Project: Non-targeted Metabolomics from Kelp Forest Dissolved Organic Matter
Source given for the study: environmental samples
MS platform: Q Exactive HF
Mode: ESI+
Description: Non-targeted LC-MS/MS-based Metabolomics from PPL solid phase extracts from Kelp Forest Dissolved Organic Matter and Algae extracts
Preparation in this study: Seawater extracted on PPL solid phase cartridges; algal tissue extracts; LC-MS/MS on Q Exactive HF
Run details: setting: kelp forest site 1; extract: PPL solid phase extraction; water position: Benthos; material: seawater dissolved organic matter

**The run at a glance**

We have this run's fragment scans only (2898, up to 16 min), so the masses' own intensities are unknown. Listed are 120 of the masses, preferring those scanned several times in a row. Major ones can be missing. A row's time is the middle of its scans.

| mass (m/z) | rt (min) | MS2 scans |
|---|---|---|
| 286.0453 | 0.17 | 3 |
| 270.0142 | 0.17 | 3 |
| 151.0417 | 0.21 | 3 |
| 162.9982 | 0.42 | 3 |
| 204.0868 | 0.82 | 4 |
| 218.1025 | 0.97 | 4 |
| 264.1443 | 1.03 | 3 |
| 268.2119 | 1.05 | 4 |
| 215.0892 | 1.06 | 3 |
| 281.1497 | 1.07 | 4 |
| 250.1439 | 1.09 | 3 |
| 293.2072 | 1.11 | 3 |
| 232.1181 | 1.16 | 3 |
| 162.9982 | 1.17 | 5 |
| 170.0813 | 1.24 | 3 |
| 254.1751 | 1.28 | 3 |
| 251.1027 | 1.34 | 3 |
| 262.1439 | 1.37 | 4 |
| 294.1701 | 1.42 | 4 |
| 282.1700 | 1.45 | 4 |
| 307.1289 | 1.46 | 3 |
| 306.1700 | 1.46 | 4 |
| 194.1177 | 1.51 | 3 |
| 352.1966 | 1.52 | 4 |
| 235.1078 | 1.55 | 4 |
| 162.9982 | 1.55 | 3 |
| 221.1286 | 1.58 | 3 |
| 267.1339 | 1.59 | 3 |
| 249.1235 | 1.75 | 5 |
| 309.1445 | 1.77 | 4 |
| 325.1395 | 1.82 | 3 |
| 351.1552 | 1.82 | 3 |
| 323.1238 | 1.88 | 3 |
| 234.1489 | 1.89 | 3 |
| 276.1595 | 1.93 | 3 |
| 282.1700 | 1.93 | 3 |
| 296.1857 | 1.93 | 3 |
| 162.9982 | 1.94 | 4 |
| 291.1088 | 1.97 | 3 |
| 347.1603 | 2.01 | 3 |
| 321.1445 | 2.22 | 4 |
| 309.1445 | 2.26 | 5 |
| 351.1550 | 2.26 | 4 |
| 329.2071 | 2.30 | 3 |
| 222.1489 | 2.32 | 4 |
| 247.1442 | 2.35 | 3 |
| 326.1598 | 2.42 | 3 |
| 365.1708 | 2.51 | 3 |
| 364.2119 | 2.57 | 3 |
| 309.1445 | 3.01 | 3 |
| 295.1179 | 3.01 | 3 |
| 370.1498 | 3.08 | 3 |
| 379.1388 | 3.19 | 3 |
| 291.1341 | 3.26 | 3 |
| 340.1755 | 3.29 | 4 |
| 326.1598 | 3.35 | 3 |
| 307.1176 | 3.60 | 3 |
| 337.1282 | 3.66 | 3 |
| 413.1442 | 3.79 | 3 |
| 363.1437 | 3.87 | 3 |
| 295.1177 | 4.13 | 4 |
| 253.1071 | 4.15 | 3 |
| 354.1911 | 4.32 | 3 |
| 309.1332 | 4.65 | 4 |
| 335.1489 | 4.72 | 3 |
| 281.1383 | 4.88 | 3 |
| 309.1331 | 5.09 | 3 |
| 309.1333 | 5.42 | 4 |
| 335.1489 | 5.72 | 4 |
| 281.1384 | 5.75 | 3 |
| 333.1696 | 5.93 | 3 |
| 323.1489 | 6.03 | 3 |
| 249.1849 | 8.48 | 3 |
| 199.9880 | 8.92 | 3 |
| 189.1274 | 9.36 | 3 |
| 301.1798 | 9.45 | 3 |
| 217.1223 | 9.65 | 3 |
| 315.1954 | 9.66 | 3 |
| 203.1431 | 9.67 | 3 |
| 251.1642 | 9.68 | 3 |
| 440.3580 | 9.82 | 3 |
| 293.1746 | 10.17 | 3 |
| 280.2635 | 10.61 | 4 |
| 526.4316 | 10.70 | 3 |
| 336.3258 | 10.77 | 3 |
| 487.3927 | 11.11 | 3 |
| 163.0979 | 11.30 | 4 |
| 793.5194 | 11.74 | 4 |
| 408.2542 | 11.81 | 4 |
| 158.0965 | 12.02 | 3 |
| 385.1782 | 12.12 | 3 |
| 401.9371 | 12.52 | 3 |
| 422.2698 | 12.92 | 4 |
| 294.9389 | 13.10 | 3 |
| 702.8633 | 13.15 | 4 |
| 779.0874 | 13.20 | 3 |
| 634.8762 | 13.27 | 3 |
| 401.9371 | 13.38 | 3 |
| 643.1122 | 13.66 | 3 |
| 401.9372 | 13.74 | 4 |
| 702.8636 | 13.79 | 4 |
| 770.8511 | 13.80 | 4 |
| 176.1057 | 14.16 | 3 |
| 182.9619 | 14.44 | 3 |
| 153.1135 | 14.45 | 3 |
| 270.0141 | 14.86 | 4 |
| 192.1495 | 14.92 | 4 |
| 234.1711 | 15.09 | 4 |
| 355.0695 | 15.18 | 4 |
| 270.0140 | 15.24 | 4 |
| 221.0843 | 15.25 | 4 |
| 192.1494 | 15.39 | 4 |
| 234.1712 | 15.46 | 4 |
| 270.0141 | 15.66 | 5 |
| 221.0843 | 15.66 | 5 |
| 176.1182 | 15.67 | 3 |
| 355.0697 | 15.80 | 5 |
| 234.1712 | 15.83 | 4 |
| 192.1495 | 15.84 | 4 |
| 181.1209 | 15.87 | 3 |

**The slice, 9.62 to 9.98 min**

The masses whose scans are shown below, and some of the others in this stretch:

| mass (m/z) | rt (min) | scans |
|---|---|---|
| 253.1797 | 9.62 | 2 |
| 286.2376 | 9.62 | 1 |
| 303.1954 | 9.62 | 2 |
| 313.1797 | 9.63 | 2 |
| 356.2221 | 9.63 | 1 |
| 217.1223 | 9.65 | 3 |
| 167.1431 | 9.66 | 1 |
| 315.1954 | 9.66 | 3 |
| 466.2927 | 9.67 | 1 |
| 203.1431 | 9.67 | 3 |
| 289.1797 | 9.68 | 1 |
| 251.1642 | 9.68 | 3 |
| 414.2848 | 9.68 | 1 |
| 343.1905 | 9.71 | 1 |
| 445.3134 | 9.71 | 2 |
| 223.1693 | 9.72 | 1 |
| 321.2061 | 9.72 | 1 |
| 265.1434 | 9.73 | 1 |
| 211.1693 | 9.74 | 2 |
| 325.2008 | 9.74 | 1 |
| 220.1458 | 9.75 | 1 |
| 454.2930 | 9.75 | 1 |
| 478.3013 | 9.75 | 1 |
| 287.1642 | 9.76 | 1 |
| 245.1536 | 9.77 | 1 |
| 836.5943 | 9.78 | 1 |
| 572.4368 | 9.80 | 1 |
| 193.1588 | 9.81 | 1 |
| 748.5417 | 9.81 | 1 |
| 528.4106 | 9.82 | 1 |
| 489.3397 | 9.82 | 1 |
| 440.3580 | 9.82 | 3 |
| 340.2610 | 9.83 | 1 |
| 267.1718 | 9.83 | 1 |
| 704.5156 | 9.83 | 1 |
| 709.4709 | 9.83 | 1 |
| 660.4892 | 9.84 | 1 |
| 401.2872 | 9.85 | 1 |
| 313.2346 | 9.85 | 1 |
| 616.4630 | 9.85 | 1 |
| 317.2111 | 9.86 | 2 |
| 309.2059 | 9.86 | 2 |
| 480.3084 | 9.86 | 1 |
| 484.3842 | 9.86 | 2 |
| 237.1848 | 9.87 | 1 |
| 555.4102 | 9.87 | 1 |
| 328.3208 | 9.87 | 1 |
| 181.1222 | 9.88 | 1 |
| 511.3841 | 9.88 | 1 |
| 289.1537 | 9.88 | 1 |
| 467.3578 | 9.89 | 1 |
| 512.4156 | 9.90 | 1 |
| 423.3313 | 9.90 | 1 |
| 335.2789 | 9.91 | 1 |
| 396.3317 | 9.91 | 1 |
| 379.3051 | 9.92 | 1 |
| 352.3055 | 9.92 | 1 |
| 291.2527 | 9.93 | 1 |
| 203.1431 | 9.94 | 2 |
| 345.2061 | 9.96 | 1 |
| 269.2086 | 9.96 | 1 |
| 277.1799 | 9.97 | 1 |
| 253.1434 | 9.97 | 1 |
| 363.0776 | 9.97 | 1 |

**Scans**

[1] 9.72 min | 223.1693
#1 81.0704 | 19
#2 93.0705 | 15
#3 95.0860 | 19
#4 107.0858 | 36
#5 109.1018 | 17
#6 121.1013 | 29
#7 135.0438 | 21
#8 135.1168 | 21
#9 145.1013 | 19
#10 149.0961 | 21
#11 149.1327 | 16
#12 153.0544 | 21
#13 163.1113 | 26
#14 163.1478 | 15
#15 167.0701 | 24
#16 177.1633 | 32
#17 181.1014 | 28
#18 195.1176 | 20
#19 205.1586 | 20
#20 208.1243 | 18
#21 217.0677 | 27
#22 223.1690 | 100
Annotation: Ion formula C14H23O2+; adduct and structure open. Estimated probability 0.99.
Annotated peaks:
  81.0704 C6H9+
  93.0705 C7H9+
  95.0860 C7H11+
  107.0858 C8H11+
  109.1018 C8H13+
  121.1013 C9H13+
  135.1168 C10H15+
  145.1013 C11H13+
  149.0961 C10H13O+
  149.1327 C11H17+
  163.1113 C11H15O+
  163.1478 C12H19+
  177.1633 C13H21+
  205.1586 C14H21O+
  223.1690 C14H23O2+ (precursor)

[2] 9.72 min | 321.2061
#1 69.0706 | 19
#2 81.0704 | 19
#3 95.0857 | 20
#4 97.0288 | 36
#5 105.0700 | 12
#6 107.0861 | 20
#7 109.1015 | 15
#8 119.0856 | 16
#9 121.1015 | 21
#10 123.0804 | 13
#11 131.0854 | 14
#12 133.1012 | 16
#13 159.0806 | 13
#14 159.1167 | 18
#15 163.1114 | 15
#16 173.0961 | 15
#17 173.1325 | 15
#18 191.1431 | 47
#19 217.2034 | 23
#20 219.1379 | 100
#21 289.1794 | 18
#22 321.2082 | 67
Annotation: Ion formula C19H29O4+; adduct and structure open. Estimated probability 1.00.
Annotated peaks:
  69.0706 C5H9+
  81.0704 C6H9+
  95.0857 C7H11+
  97.0288 C5H5O2+
  105.0700 C8H9+
  107.0861 C8H11+
  109.1015 C8H13+
  119.0856 C9H11+
  121.1015 C9H13+
  123.0804 C8H11O+
  131.0854 C10H11+
  133.1012 C10H13+
  159.0806 C11H11O+
  159.1167 C12H15+
  163.1114 C11H15O+
  173.0961 C12H13O+
  173.1325 C13H17+
  191.1431 C13H19O+
  219.1379 C14H19O2+
  321.2082 C19H29O4+ (precursor)

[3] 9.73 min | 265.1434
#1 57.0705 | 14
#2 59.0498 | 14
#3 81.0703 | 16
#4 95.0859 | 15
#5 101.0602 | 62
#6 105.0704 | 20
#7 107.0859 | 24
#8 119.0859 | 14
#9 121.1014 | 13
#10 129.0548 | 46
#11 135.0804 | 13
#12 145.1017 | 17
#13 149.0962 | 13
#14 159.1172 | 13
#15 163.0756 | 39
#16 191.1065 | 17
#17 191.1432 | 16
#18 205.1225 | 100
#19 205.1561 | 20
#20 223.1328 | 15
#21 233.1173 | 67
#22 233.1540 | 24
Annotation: Likely formula C15H20O4 ([M+H]+, ion C15H21O4+). Estimated probability 0.97.
Annotated peaks:
  57.0705 C4H9+
  59.0498 C3H7O+
  81.0703 C6H9+
  95.0859 C7H11+
  101.0602 C5H9O2+
  105.0704 C8H9+
  107.0859 C8H11+
  119.0859 C9H11+
  121.1014 C9H13+
  129.0548 C6H9O3+
  135.0804 C9H11O+
  145.1017 C11H13+
  149.0962 C10H13O+
  159.1172 C12H15+
  163.0756 C10H11O2+
  191.1065 C12H15O2+
  191.1432 C13H19O+
  205.1225 C13H17O2+
  223.1328 C13H19O3+
  233.1173 C14H17O3+

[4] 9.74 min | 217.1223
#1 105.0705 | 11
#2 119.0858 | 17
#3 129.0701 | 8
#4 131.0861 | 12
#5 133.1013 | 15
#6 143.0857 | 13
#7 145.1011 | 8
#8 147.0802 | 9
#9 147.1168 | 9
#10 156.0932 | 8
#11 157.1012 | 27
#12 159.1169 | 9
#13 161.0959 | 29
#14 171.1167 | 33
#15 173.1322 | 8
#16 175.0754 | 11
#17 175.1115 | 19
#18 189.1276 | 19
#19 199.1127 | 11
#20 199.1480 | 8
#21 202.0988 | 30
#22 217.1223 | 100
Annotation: Ion formula C14H17O2+; adduct and structure open. Estimated probability 1.00.
Annotated peaks:
  105.0705 C8H9+
  119.0858 C9H11+
  129.0701 C10H9+
  131.0861 C10H11+
  133.1013 C10H13+
  143.0857 C11H11+
  145.1011 C11H13+
  147.0802 C10H11O+
  147.1168 C11H15+
  156.0932 C12H12+•
  157.1012 C12H13+
  159.1169 C12H15+
  161.0959 C11H13O+
  171.1167 C13H15+
  173.1322 C13H17+
  175.0754 C11H11O2+
  175.1115 C12H15O+
  189.1276 C13H17O+
  199.1127 C14H15O+
  202.0988 C13H14O2+•
  217.1223 C14H17O2+ (precursor)

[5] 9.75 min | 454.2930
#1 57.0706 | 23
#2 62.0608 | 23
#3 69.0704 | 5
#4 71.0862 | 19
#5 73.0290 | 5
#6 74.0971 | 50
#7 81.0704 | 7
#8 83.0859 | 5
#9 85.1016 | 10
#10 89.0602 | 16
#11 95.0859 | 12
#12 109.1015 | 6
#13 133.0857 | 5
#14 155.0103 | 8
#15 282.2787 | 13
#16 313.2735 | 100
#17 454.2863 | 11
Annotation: LPE 16:0, C21H44NO7P, [M+H]+; lysophosphatidylethanolamine by its class-specific fragments.
Annotated peaks:
  57.0706 C4H9+
  62.0608 C2H8NO+
  69.0704 C5H9+
  71.0862 C5H11+
  73.0290 C3H5O2+
  74.0971 C4H12N+
  81.0704 C6H9+
  83.0859 C6H11+
  85.1016 C6H13+
  89.0602 C4H9O2+
  95.0859 C7H11+
  109.1015 C8H13+
  133.0857 C6H13O3+
  155.0103 C3H8O5P+

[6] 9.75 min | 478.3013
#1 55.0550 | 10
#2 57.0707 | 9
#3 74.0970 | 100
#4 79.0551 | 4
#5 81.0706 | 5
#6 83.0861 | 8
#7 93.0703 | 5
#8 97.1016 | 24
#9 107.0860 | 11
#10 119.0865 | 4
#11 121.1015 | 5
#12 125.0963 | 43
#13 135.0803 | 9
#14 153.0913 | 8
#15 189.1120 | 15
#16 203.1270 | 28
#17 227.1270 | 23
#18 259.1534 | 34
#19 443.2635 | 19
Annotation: Ion formula C23H44NO9+; adduct and structure open. Estimated probability 1.00.
Annotated peaks:
  55.0550 C4H7+
  57.0707 C4H9+
  79.0551 C6H7+
  81.0706 C6H9+
  83.0861 C6H11+
  93.0703 C7H9+
  97.1016 C7H13+
  107.0860 C8H11+
  119.0865 C9H11+
  121.1015 C9H13+
  125.0963 C8H13O+
  135.0803 C9H11O+
  153.0913 C9H13O2+
  189.1120 C9H17O4+

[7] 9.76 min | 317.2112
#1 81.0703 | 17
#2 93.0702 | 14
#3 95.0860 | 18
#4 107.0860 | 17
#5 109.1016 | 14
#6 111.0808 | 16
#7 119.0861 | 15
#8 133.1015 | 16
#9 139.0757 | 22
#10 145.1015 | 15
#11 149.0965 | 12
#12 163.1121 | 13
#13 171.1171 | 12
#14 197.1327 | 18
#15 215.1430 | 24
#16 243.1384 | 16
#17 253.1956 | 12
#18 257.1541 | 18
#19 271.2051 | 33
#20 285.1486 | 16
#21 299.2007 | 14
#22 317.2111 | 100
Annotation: Ion formula C20H29O3+; adduct and structure open. Estimated probability 1.00.
Annotated peaks:
  81.0703 C6H9+
  93.0702 C7H9+
  95.0860 C7H11+
  107.0860 C8H11+
  109.1016 C8H13+
  111.0808 C7H11O+
  119.0861 C9H11+
  133.1015 C10H13+
  139.0757 C8H11O2+
  145.1015 C11H13+
  149.0965 C10H13O+
  163.1121 C11H15O+
  171.1171 C13H15+
  197.1327 C15H17+
  215.1430 C15H19O+
  243.1384 C16H19O2+
  253.1956 C19H25+
  257.1541 C17H21O2+
  299.2007 C20H27O2+
  317.2111 C20H29O3+ (precursor)
Ranked candidates:
  C=CC1(C)CC2CCC3C(C)(C(=O)O)CCCC3(C)C2=CC1=O as [M+H]+: 0.06
  CC(C)C1(O)C=C2C(=O)CC3C(C)(C(=O)O)CCCC3(C)C2CC1 as [M+H-H2O]+: 0.05
  CC(C)c1ccc2c(c1)C(O)CC1C(C)(C(=O)O)CCCC21C as [M+H]+: 0.04
  C=CC1(C)CCC2=C(CCC3C(C)(C(=O)O)CCCC23C)C1=O as [M+H]+: 0.04
  C=C1C(=O)C23CCC4C(C)(C(=O)O)CCCC4(C)C2CCC1C3 as [M+H]+: 0.04
  none of these: 0.77

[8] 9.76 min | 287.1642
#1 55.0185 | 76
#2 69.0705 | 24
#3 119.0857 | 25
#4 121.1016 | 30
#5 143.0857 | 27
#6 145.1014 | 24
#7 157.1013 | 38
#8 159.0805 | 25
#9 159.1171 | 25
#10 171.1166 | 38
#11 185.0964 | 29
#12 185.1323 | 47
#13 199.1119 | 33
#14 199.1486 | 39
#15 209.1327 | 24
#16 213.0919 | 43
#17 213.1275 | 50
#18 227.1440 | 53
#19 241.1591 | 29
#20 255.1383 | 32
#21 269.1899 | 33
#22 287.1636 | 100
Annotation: Ion formula C18H23O3+; adduct and structure open. Estimated probability 0.99.
Annotated peaks:
  55.0185 C3H3O+
  69.0705 C5H9+
  119.0857 C9H11+
  121.1016 C9H13+
  143.0857 C11H11+
  145.1014 C11H13+
  157.1013 C12H13+
  159.0805 C11H11O+
  159.1171 C12H15+
  171.1166 C13H15+
  185.0964 C13H13O+
  185.1323 C14H17+
  199.1119 C14H15O+
  199.1486 C15H19+
  209.1327 C16H17+
  213.0919 C14H13O2+
  213.1275 C15H17O+
  227.1440 C16H19O+
  241.1591 C17H21O+
  255.1383 C17H19O2+
  287.1636 C18H23O3+ (precursor)

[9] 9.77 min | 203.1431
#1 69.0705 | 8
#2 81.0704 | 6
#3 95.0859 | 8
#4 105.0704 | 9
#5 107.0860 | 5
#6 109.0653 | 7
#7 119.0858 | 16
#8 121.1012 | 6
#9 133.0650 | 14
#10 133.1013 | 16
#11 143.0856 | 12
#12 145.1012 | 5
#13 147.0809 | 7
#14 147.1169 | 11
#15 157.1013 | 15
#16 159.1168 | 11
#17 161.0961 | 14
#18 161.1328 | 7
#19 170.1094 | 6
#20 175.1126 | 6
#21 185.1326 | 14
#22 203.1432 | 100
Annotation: Ion formula C14H19O+; adduct and structure open. Estimated probability 1.00.
Annotated peaks:
  69.0705 C5H9+
  81.0704 C6H9+
  95.0859 C7H11+
  105.0704 C8H9+
  107.0860 C8H11+
  109.0653 C7H9O+
  119.0858 C9H11+
  121.1012 C9H13+
  133.0650 C9H9O+
  133.1013 C10H13+
  143.0856 C11H11+
  145.1012 C11H13+
  147.0809 C10H11O+
  147.1169 C11H15+
  157.1013 C12H13+
  159.1168 C12H15+
  161.0961 C11H13O+
  161.1328 C12H17+
  170.1094 C13H14+•
  175.1126 C12H15O+
  185.1326 C14H17+
  203.1432 C14H19O+ (precursor)

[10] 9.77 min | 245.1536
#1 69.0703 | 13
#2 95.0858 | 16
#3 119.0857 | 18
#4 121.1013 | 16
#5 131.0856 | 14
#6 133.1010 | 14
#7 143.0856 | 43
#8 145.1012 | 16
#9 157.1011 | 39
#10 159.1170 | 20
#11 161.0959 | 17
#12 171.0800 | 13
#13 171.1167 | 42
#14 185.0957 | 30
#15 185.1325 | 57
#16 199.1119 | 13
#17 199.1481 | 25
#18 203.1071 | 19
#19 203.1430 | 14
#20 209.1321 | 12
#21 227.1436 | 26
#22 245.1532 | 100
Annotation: Ion formula C16H21O2+; adduct and structure open. Estimated probability 1.00.
Annotated peaks:
  69.0703 C5H9+
  95.0858 C7H11+
  119.0857 C9H11+
  121.1013 C9H13+
  131.0856 C10H11+
  133.1010 C10H13+
  143.0856 C11H11+
  145.1012 C11H13+
  157.1011 C12H13+
  159.1170 C12H15+
  161.0959 C11H13O+
  171.0800 C12H11O+
  171.1167 C13H15+
  185.0957 C13H13O+
  185.1325 C14H17+
  199.1119 C14H15O+
  199.1481 C15H19+
  203.1071 C13H15O2+
  203.1430 C14H19O+
  209.1321 C16H17+
  227.1436 C16H19O+
  245.1532 C16H21O2+ (precursor)

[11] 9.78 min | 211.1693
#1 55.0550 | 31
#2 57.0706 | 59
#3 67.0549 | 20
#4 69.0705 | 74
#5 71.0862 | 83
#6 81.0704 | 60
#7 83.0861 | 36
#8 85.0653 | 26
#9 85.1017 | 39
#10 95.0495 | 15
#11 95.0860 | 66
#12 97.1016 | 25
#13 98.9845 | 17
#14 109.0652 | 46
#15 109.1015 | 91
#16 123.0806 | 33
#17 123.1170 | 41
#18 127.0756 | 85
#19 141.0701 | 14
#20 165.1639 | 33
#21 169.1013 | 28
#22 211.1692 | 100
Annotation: Likely formula C13H22O2 ([M+H]+, ion C13H23O2+). Estimated probability 0.84.
Annotated peaks:
  55.0550 C4H7+
  57.0706 C4H9+
  67.0549 C5H7+
  69.0705 C5H9+
  71.0862 C5H11+
  81.0704 C6H9+
  83.0861 C6H11+
  85.0653 C5H9O+
  85.1017 C6H13+
  95.0495 C6H7O+
  95.0860 C7H11+
  97.1016 C7H13+
  109.0652 C7H9O+
  109.1015 C8H13+
  123.0806 C8H11O+
  123.1170 C9H15+
  127.0756 C7H11O2+
  165.1639 C12H21+
  211.1692 C13H23O2+ (precursor)

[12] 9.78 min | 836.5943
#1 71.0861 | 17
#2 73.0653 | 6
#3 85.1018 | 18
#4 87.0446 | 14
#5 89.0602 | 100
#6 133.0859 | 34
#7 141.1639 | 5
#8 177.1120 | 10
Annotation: Likely formula C40H82O16 ([M+NH4]+, ion C40H86NO16+). Estimated probability 0.91. Class: Organooxygen compounds.
Annotated peaks:
  71.0861 C5H11+
  73.0653 C4H9O+
  85.1018 C6H13+
  87.0446 C4H7O2+
  89.0602 C4H9O2+
  133.0859 C6H13O3+
  141.1639 C10H21+
  177.1120 C8H17O4+
Ranked candidates for C40H82O16 [M+NH4]+:
  CCCCCCCCCCOCCOCCOCCOCCOCCOCCOCCOCCOCCOCCOCCOCCOCCOCCOCCO: 0.48
  none of these: 0.52

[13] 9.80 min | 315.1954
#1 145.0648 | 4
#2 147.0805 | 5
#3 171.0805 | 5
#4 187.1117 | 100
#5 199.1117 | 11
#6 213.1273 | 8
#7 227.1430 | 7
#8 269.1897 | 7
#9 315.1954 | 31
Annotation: C20H26O3, seen as [M+H]+. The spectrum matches 1,4a-dimethyl-9-oxo-7-propan-2-yl-3,4,10,10a-tetrahydro-2H-phenanthrene-1-carboxylic acid, CC(C)c1ccc2c(c1)C(=O)CC1C(C)(C(=O)O)CCCC21C (MSI level 2). Class: Lipids and lipid-like molecules / Prenol lipids.
Annotated peaks:
  145.0648 C10H9O+
  147.0805 C10H11O+
  171.0805 C12H11O+
  187.1117 C13H15O+
  199.1117 C14H15O+
  213.1273 C15H17O+
  227.1430 C16H19O+
  269.1897 C19H25O+
  315.1954 C20H27O3+ (precursor)

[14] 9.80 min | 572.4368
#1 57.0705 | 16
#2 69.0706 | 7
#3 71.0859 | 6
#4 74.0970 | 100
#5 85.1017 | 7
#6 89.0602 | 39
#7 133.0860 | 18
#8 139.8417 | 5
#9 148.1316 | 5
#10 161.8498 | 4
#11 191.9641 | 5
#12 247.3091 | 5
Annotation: Ion formula C28H62NO10+; adduct and structure open. Estimated probability 1.00. Class: Organooxygen compounds.
Annotated peaks:
  57.0705 C4H9+
  69.0706 C5H9+
  71.0859 C5H11+
  85.1017 C6H13+
  89.0602 C4H9O2+
  133.0860 C6H13O3+

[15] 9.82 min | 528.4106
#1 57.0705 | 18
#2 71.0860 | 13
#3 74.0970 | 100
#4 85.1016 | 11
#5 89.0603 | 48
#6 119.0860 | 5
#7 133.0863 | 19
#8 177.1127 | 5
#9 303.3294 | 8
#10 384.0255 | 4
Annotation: Ion formula C26H58NO9+; adduct and structure open. Estimated probability 0.96. Class: Organooxygen compounds.
Annotated peaks:
  57.0705 C4H9+
  71.0860 C5H11+
  85.1016 C6H13+
  89.0603 C4H9O2+
  119.0860 C9H11+
  133.0863 C6H13O3+
  177.1127 C8H17O4+

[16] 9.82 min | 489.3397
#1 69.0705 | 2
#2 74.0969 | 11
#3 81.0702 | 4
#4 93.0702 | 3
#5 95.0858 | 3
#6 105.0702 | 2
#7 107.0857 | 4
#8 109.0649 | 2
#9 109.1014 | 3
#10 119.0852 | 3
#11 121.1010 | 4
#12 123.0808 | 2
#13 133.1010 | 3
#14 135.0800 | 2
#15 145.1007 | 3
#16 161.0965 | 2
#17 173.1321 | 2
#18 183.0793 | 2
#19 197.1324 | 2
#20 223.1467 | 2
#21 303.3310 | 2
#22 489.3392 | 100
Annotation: Ion formula C24H50NaO8+; adduct and structure open. Estimated probability 0.98. Class: Organooxygen compounds. This ion alone may not settle the call.
Annotated peaks:
  69.0705 C5H9+
  81.0702 C6H9+
  93.0702 C7H9+
  95.0858 C7H11+
  105.0702 C8H9+
  107.0857 C8H11+
  109.0649 C7H9O+
  109.1014 C8H13+
  119.0852 C9H11+
  121.1010 C9H13+
  123.0808 C8H11O+
  133.1010 C10H13+
  135.0800 C9H11O+
  145.1007 C11H13+
  161.0965 C11H13O+
  173.1321 C13H17+
  197.1324 C15H17+
  489.3392 C24H50NaO8+ (precursor)

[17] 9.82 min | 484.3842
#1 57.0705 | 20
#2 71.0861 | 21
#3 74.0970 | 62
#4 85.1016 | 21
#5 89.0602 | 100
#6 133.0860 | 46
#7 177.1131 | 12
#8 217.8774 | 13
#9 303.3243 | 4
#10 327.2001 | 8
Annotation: Ion formula C24H54NO8+; adduct and structure open. Estimated probability 0.92. Class: Organooxygen compounds.
Annotated peaks:
  57.0705 C4H9+
  71.0861 C5H11+
  85.1016 C6H13+
  89.0602 C4H9O2+
  133.0860 C6H13O3+
  177.1131 C8H17O4+

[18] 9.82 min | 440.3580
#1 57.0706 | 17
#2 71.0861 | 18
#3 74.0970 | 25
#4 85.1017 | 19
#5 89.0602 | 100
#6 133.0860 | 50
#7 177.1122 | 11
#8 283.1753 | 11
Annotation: Ion formula C22H50NO7+; adduct and structure open. Estimated probability 1.00. Class: Organooxygen compounds.
Annotated peaks:
  57.0706 C4H9+
  71.0861 C5H11+
  85.1017 C6H13+
  89.0602 C4H9O2+
  133.0860 C6H13O3+
  177.1122 C8H17O4+
  283.1753 C12H27O7+

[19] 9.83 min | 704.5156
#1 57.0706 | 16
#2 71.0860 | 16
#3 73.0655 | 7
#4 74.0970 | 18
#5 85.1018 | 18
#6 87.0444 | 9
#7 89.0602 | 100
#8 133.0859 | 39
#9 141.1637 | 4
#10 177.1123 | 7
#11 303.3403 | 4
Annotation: [M+NH4]+ of C34H70O13; a weak lead is CCCCCCCCCCOCCOCCOCCOCCOCCOCCOCCOCCOCCOCCOCCOCCO or something close to it. Estimated probability 0.57. Class: Organooxygen compounds.
Annotated peaks:
  57.0706 C4H9+
  71.0860 C5H11+
  73.0655 C4H9O+
  85.1018 C6H13+
  87.0444 C4H7O2+
  89.0602 C4H9O2+
  133.0859 C6H13O3+
  141.1637 C10H21+
  177.1123 C8H17O4+

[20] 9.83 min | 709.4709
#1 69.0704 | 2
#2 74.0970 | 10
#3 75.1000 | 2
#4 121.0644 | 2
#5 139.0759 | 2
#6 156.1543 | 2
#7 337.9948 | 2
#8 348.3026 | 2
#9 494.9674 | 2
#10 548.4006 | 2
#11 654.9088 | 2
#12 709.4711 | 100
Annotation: Appears at about the same time as scan 19, and the two masses fit one molecule, C34H70O13, as [M+NH4]+ there and [M+Na]+ here. The ion is then C34H70NaO13+.

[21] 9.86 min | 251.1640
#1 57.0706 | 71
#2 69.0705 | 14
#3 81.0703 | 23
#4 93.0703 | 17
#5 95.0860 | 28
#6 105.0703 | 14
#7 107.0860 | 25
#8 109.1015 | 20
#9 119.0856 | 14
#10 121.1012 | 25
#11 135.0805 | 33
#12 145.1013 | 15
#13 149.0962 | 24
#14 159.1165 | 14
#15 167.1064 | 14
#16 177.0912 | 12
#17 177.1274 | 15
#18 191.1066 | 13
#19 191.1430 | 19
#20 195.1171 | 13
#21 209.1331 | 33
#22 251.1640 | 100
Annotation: Ion formula C15H23O3+; adduct and structure open. Estimated probability 1.00.
Annotated peaks:
  57.0706 C4H9+
  69.0705 C5H9+
  81.0703 C6H9+
  93.0703 C7H9+
  95.0860 C7H11+
  105.0703 C8H9+
  107.0860 C8H11+
  109.1015 C8H13+
  119.0856 C9H11+
  121.1012 C9H13+
  135.0805 C9H11O+
  145.1013 C11H13+
  149.0962 C10H13O+
  159.1165 C12H15+
  167.1064 C10H15O2+
  177.0912 C11H13O2+
  177.1274 C12H17O+
  191.1066 C12H15O2+
  191.1430 C13H19O+
  251.1640 C15H23O3+ (precursor)

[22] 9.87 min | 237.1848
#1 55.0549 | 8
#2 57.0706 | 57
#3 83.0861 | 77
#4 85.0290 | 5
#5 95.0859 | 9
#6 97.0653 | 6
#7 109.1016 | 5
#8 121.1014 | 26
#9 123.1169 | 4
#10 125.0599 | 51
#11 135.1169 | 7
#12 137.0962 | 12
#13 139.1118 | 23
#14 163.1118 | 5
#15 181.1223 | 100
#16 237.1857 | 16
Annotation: Likely formula C15H24O2 ([M+H]+, ion C15H25O2+). Estimated probability 0.96. Class: Prenol lipids.
Annotated peaks:
  55.0549 C4H7+
  57.0706 C4H9+
  83.0861 C6H11+
  85.0290 C4H5O2+
  95.0859 C7H11+
  97.0653 C6H9O+
  109.1016 C8H13+
  121.1014 C9H13+
  123.1169 C9H15+
  125.0599 C7H9O2+
  135.1169 C10H15+
  137.0962 C9H13O+
  139.1118 C9H15O+
  163.1118 C11H15O+
  181.1223 C11H17O2+
  237.1857 C15H25O2+ (precursor)

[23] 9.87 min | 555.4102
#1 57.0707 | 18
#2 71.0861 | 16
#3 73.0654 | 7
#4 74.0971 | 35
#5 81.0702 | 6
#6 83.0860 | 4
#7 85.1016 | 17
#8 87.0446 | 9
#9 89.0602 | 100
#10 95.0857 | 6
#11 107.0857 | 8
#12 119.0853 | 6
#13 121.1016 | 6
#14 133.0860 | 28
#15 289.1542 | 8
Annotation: Ion formula C28H59O10+; adduct and structure open. Estimated probability 1.00. Class: Organooxygen compounds.
Annotated peaks:
  57.0707 C4H9+
  71.0861 C5H11+
  73.0654 C4H9O+
  81.0702 C6H9+
  83.0860 C6H11+
  85.1016 C6H13+
  87.0446 C4H7O2+
  89.0602 C4H9O2+
  95.0857 C7H11+
  107.0857 C8H11+
  119.0853 C9H11+
  121.1016 C9H13+
  133.0860 C6H13O3+

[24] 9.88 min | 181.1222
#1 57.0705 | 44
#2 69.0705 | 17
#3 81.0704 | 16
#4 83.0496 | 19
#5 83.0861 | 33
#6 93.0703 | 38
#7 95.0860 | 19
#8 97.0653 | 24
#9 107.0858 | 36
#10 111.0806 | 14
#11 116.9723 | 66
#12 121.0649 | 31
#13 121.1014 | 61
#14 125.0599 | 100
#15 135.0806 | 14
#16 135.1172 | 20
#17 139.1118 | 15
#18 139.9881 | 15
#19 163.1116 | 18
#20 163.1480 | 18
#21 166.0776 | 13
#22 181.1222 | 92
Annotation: Likely formula C11H16O2 ([M+H]+, ion C11H17O2+). Estimated probability 0.91.
Annotated peaks:
  57.0705 C4H9+
  69.0705 C5H9+
  81.0704 C6H9+
  83.0496 C5H7O+
  83.0861 C6H11+
  93.0703 C7H9+
  95.0860 C7H11+
  97.0653 C6H9O+
  107.0858 C8H11+
  111.0806 C7H11O+
  121.0649 C8H9O+
  121.1014 C9H13+
  125.0599 C7H9O2+
  135.0806 C9H11O+
  135.1172 C10H15+
  139.1118 C9H15O+
  163.1116 C11H15O+
  181.1222 C11H17O2+ (precursor)

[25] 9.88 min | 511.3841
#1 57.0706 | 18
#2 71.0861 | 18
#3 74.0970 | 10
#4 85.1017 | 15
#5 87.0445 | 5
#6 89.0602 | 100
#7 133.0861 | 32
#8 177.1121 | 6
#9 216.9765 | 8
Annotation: [M+H]+ of C26H54O9; a weak lead is CCCCCCCCCCOCCOCCOCCOCCOCCOCCOCCOCCO or something close to it. Estimated probability 0.60. Class: Organooxygen compounds.
Annotated peaks:
  57.0706 C4H9+
  71.0861 C5H11+
  85.1017 C6H13+
  87.0445 C4H7O2+
  89.0602 C4H9O2+
  133.0861 C6H13O3+
  177.1121 C8H17O4+

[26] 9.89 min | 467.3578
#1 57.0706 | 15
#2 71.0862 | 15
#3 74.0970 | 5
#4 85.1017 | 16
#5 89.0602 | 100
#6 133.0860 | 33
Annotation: [M+H]+ of C24H50O8; a weak lead is CCCCCCCCCCOCCOCCOCCOCCOCCOCCOCCO or something close to it. Estimated probability 0.54. Class: Organooxygen compounds.
Annotated peaks:
  57.0706 C4H9+
  71.0862 C5H11+
  85.1017 C6H13+
  89.0602 C4H9O2+
  133.0860 C6H13O3+

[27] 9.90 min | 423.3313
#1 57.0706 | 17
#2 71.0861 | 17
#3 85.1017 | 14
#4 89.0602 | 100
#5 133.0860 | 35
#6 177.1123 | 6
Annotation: [M+H]+ of C22H46O7; a weak lead is CCCCCCCCCCOCCOCCOCCOCCOCCOCCO or something close to it. Estimated probability 0.60. Class: Organooxygen compounds.
Annotated peaks:
  57.0706 C4H9+
  71.0861 C5H11+
  85.1017 C6H13+
  89.0602 C4H9O2+
  133.0860 C6H13O3+
  177.1123 C8H17O4+

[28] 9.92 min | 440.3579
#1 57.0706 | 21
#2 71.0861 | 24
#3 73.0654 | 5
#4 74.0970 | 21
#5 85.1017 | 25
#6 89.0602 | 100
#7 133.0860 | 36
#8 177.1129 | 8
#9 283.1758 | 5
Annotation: Elutes with scan 27, and the two masses fit one molecule, C22H46O7, as [M+H]+ there and [M+NH4]+ here. The ion is then C22H50NO7+.
Annotated peaks:
  57.0706 C4H9+
  71.0861 C5H11+
  73.0654 C4H9O+
  85.1017 C6H13+
  89.0602 C4H9O2+
  133.0860 C6H13O3+
  177.1129 C8H17O4+
  283.1758 C12H27O7+

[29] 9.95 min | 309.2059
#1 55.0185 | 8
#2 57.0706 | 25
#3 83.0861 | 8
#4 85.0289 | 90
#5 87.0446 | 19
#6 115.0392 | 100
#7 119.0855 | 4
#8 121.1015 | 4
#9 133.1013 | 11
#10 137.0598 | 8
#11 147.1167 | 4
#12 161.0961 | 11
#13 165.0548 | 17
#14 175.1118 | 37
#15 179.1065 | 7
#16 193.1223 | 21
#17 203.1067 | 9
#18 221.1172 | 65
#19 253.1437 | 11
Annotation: Likely formula C18H28O4 ([M+H]+, ion C18H29O4+). Estimated probability 0.83.
Annotated peaks:
  55.0185 C3H3O+
  57.0706 C4H9+
  83.0861 C6H11+
  85.0289 C4H5O2+
  87.0446 C4H7O2+
  115.0392 C5H7O3+
  119.0855 C9H11+
  121.1015 C9H13+
  133.1013 C10H13+
  137.0598 C8H9O2+
  147.1167 C11H15+
  161.0961 C11H13O+
  165.0548 C9H9O3+
  175.1118 C12H15O+
  179.1065 C11H15O2+
  193.1223 C12H17O2+
  221.1172 C13H17O3+
  253.1437 C14H21O4+

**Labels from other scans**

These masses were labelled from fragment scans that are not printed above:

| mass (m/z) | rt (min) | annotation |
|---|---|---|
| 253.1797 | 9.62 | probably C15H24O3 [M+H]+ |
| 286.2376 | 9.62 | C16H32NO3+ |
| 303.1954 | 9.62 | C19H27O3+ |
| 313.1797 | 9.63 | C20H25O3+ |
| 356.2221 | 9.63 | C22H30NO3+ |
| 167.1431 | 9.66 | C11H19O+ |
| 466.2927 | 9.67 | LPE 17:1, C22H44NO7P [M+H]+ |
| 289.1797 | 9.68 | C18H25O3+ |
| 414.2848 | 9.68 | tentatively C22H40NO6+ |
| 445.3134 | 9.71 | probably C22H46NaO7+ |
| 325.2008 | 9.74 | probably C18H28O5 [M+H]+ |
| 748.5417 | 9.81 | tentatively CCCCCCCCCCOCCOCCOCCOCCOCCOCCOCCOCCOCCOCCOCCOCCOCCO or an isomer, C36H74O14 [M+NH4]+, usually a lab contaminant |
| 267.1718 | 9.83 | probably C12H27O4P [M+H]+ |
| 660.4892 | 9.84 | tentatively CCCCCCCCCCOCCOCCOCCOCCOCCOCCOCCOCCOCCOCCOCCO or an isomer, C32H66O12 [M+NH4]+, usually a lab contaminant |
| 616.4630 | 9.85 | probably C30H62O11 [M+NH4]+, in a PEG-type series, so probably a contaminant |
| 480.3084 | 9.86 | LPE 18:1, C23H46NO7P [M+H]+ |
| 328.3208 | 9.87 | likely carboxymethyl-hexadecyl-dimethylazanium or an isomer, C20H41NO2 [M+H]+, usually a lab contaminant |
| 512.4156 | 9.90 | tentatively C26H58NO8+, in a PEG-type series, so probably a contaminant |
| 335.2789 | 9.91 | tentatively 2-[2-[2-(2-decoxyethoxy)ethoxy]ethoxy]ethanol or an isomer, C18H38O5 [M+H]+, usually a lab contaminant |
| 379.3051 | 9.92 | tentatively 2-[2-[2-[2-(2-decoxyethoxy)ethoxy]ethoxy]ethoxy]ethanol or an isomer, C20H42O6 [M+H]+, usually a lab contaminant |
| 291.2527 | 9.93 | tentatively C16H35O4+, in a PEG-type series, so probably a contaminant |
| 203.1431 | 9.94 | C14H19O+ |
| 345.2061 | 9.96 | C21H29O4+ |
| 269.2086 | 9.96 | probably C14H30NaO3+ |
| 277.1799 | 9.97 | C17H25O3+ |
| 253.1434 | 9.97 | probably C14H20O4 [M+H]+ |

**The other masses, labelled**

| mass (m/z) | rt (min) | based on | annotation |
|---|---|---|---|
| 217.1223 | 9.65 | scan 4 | C14H17O2+ |
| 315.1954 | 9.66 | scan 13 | putatively 1,4a-dimethyl-9-oxo-7-propan-2-yl-3,4,10,10a-tetrahydro-2H-phenanthrene-1-carboxylic acid, C20H26O3 [M+H]+ |
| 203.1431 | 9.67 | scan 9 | C14H19O+ |
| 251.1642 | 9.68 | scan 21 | C15H23O3+ |
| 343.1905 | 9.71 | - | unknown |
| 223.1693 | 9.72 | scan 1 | C14H23O2+ |
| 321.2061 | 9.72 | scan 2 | C19H29O4+ |
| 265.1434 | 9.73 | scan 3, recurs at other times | probably C15H20O4 [M+H]+ (perhaps background, or a peak's tail) |
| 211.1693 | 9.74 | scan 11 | probably C13H22O2 [M+H]+ |
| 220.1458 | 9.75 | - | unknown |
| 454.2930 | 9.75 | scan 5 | LPE 16:0, C21H44NO7P [M+H]+ |
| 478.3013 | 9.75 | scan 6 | C23H44NO9+ |
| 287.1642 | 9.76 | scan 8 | C18H23O3+ |
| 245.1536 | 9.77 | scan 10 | C16H21O2+ |
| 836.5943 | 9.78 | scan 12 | probably C40H82O16 [M+NH4]+, in a PEG-type series, so probably a contaminant |
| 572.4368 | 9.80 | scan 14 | C28H62NO10+, in a PEG-type series, so probably a contaminant |
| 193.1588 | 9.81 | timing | probably [M+H-H2O]+ of the molecule that gives 211.1693 (C13H22O2) |
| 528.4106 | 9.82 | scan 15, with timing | probably [M+NH4]+ of the molecule that gives 511.3841 (tentatively CCCCCCCCCCOCCOCCOCCOCCOCCOCCOCCOCCO or an isomer), usually a lab contaminant |
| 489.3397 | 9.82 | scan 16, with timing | probably [M+Na]+ of the molecule that gives 467.3578 (tentatively CCCCCCCCCCOCCOCCOCCOCCOCCOCCOCCO or an isomer), usually a lab contaminant |
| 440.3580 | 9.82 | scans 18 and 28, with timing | probably [M+NH4]+ of the molecule that gives 423.3313 (tentatively CCCCCCCCCCOCCOCCOCCOCCOCCOCCO or an isomer), usually a lab contaminant |
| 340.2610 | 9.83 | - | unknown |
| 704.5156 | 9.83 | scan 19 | tentatively CCCCCCCCCCOCCOCCOCCOCCOCCOCCOCCOCCOCCOCCOCCOCCO or an isomer, C34H70O13 [M+NH4]+, usually a lab contaminant |
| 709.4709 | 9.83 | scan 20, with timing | probably [M+Na]+ of the molecule that gives 704.5156 (C34H70O13), usually a lab contaminant |
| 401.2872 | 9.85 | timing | probably [M+Na]+ of the molecule that gives 379.3051 (C20H42O6), usually a lab contaminant |
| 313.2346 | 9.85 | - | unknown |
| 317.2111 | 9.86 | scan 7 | C20H29O3+ |
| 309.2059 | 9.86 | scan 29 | probably C18H28O4 [M+H]+ |
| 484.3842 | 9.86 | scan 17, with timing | probably [M+NH4]+ of the molecule that gives 467.3578 (tentatively CCCCCCCCCCOCCOCCOCCOCCOCCOCCOCCO or an isomer), usually a lab contaminant |
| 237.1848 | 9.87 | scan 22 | probably C15H24O2 [M+H]+ |
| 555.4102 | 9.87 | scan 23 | C28H59O10+, in a PEG-type series, so probably a contaminant |
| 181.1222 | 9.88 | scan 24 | probably C11H16O2 [M+H]+ |
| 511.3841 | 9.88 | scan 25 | tentatively CCCCCCCCCCOCCOCCOCCOCCOCCOCCOCCOCCO or an isomer, C26H54O9 [M+H]+, usually a lab contaminant |
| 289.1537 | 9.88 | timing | probably [M+Na]+ of the molecule that gives 267.1718 (C12H27O4P) |
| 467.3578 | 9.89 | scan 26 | tentatively CCCCCCCCCCOCCOCCOCCOCCOCCOCCOCCO or an isomer, C24H50O8 [M+H]+, usually a lab contaminant |
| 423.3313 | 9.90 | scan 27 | tentatively CCCCCCCCCCOCCOCCOCCOCCOCCOCCO or an isomer, C22H46O7 [M+H]+, usually a lab contaminant |
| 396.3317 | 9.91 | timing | probably [M+NH4]+ of the molecule that gives 379.3051 (C20H42O6), usually a lab contaminant |
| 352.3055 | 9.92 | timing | probably [M+NH4]+ of the molecule that gives 335.2789 (C18H38O5), usually a lab contaminant |
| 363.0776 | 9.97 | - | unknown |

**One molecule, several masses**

- At 9.74 min, 2 masses probably come from one molecule, C13H22O2: 211.1693 [M+H]+ and 193.1588 [M+H-H2O]+.
- At 9.83 min, 2 masses probably come from one molecule, C12H27O4P: 267.1718 [M+H]+ and 289.1537 [M+Na]+.
- At 9.83 min, 2 masses probably come from one molecule, tentatively CCCCCCCCCCOCCOCCOCCOCCOCCOCCOCCOCCOCCOCCOCCOCCO or an isomer (C34H70O13), usually a lab contaminant: 704.5156 [M+NH4]+ and 709.4709 [M+Na]+.
- At 9.88 min, 2 masses probably come from one molecule, tentatively CCCCCCCCCCOCCOCCOCCOCCOCCOCCOCCOCCO or an isomer (C26H54O9), usually a lab contaminant: 511.3841 [M+H]+ and 528.4106 [M+NH4]+.
- At 9.89 min, 3 masses probably come from one molecule, tentatively CCCCCCCCCCOCCOCCOCCOCCOCCOCCOCCO or an isomer (C24H50O8), usually a lab contaminant: 467.3578 [M+H]+, 489.3397 [M+Na]+ and 484.3842 [M+NH4]+.
- At 9.90 min, 2 masses probably come from one molecule, tentatively CCCCCCCCCCOCCOCCOCCOCCOCCOCCO or an isomer (C22H46O7), usually a lab contaminant: 423.3313 [M+H]+ and 440.3580 [M+NH4]+.
- At 9.91 min, 2 masses probably come from one molecule, tentatively 2-[2-[2-(2-decoxyethoxy)ethoxy]ethoxy]ethanol or an isomer (C18H38O5), usually a lab contaminant: 335.2789 [M+H]+ and 352.3055 [M+NH4]+.
- At 9.92 min, 3 masses probably come from one molecule, tentatively 2-[2-[2-[2-(2-decoxyethoxy)ethoxy]ethoxy]ethoxy]ethanol or an isomer (C20H42O6), usually a lab contaminant: 379.3051 [M+H]+, 401.2872 [M+Na]+ and 396.3317 [M+NH4]+.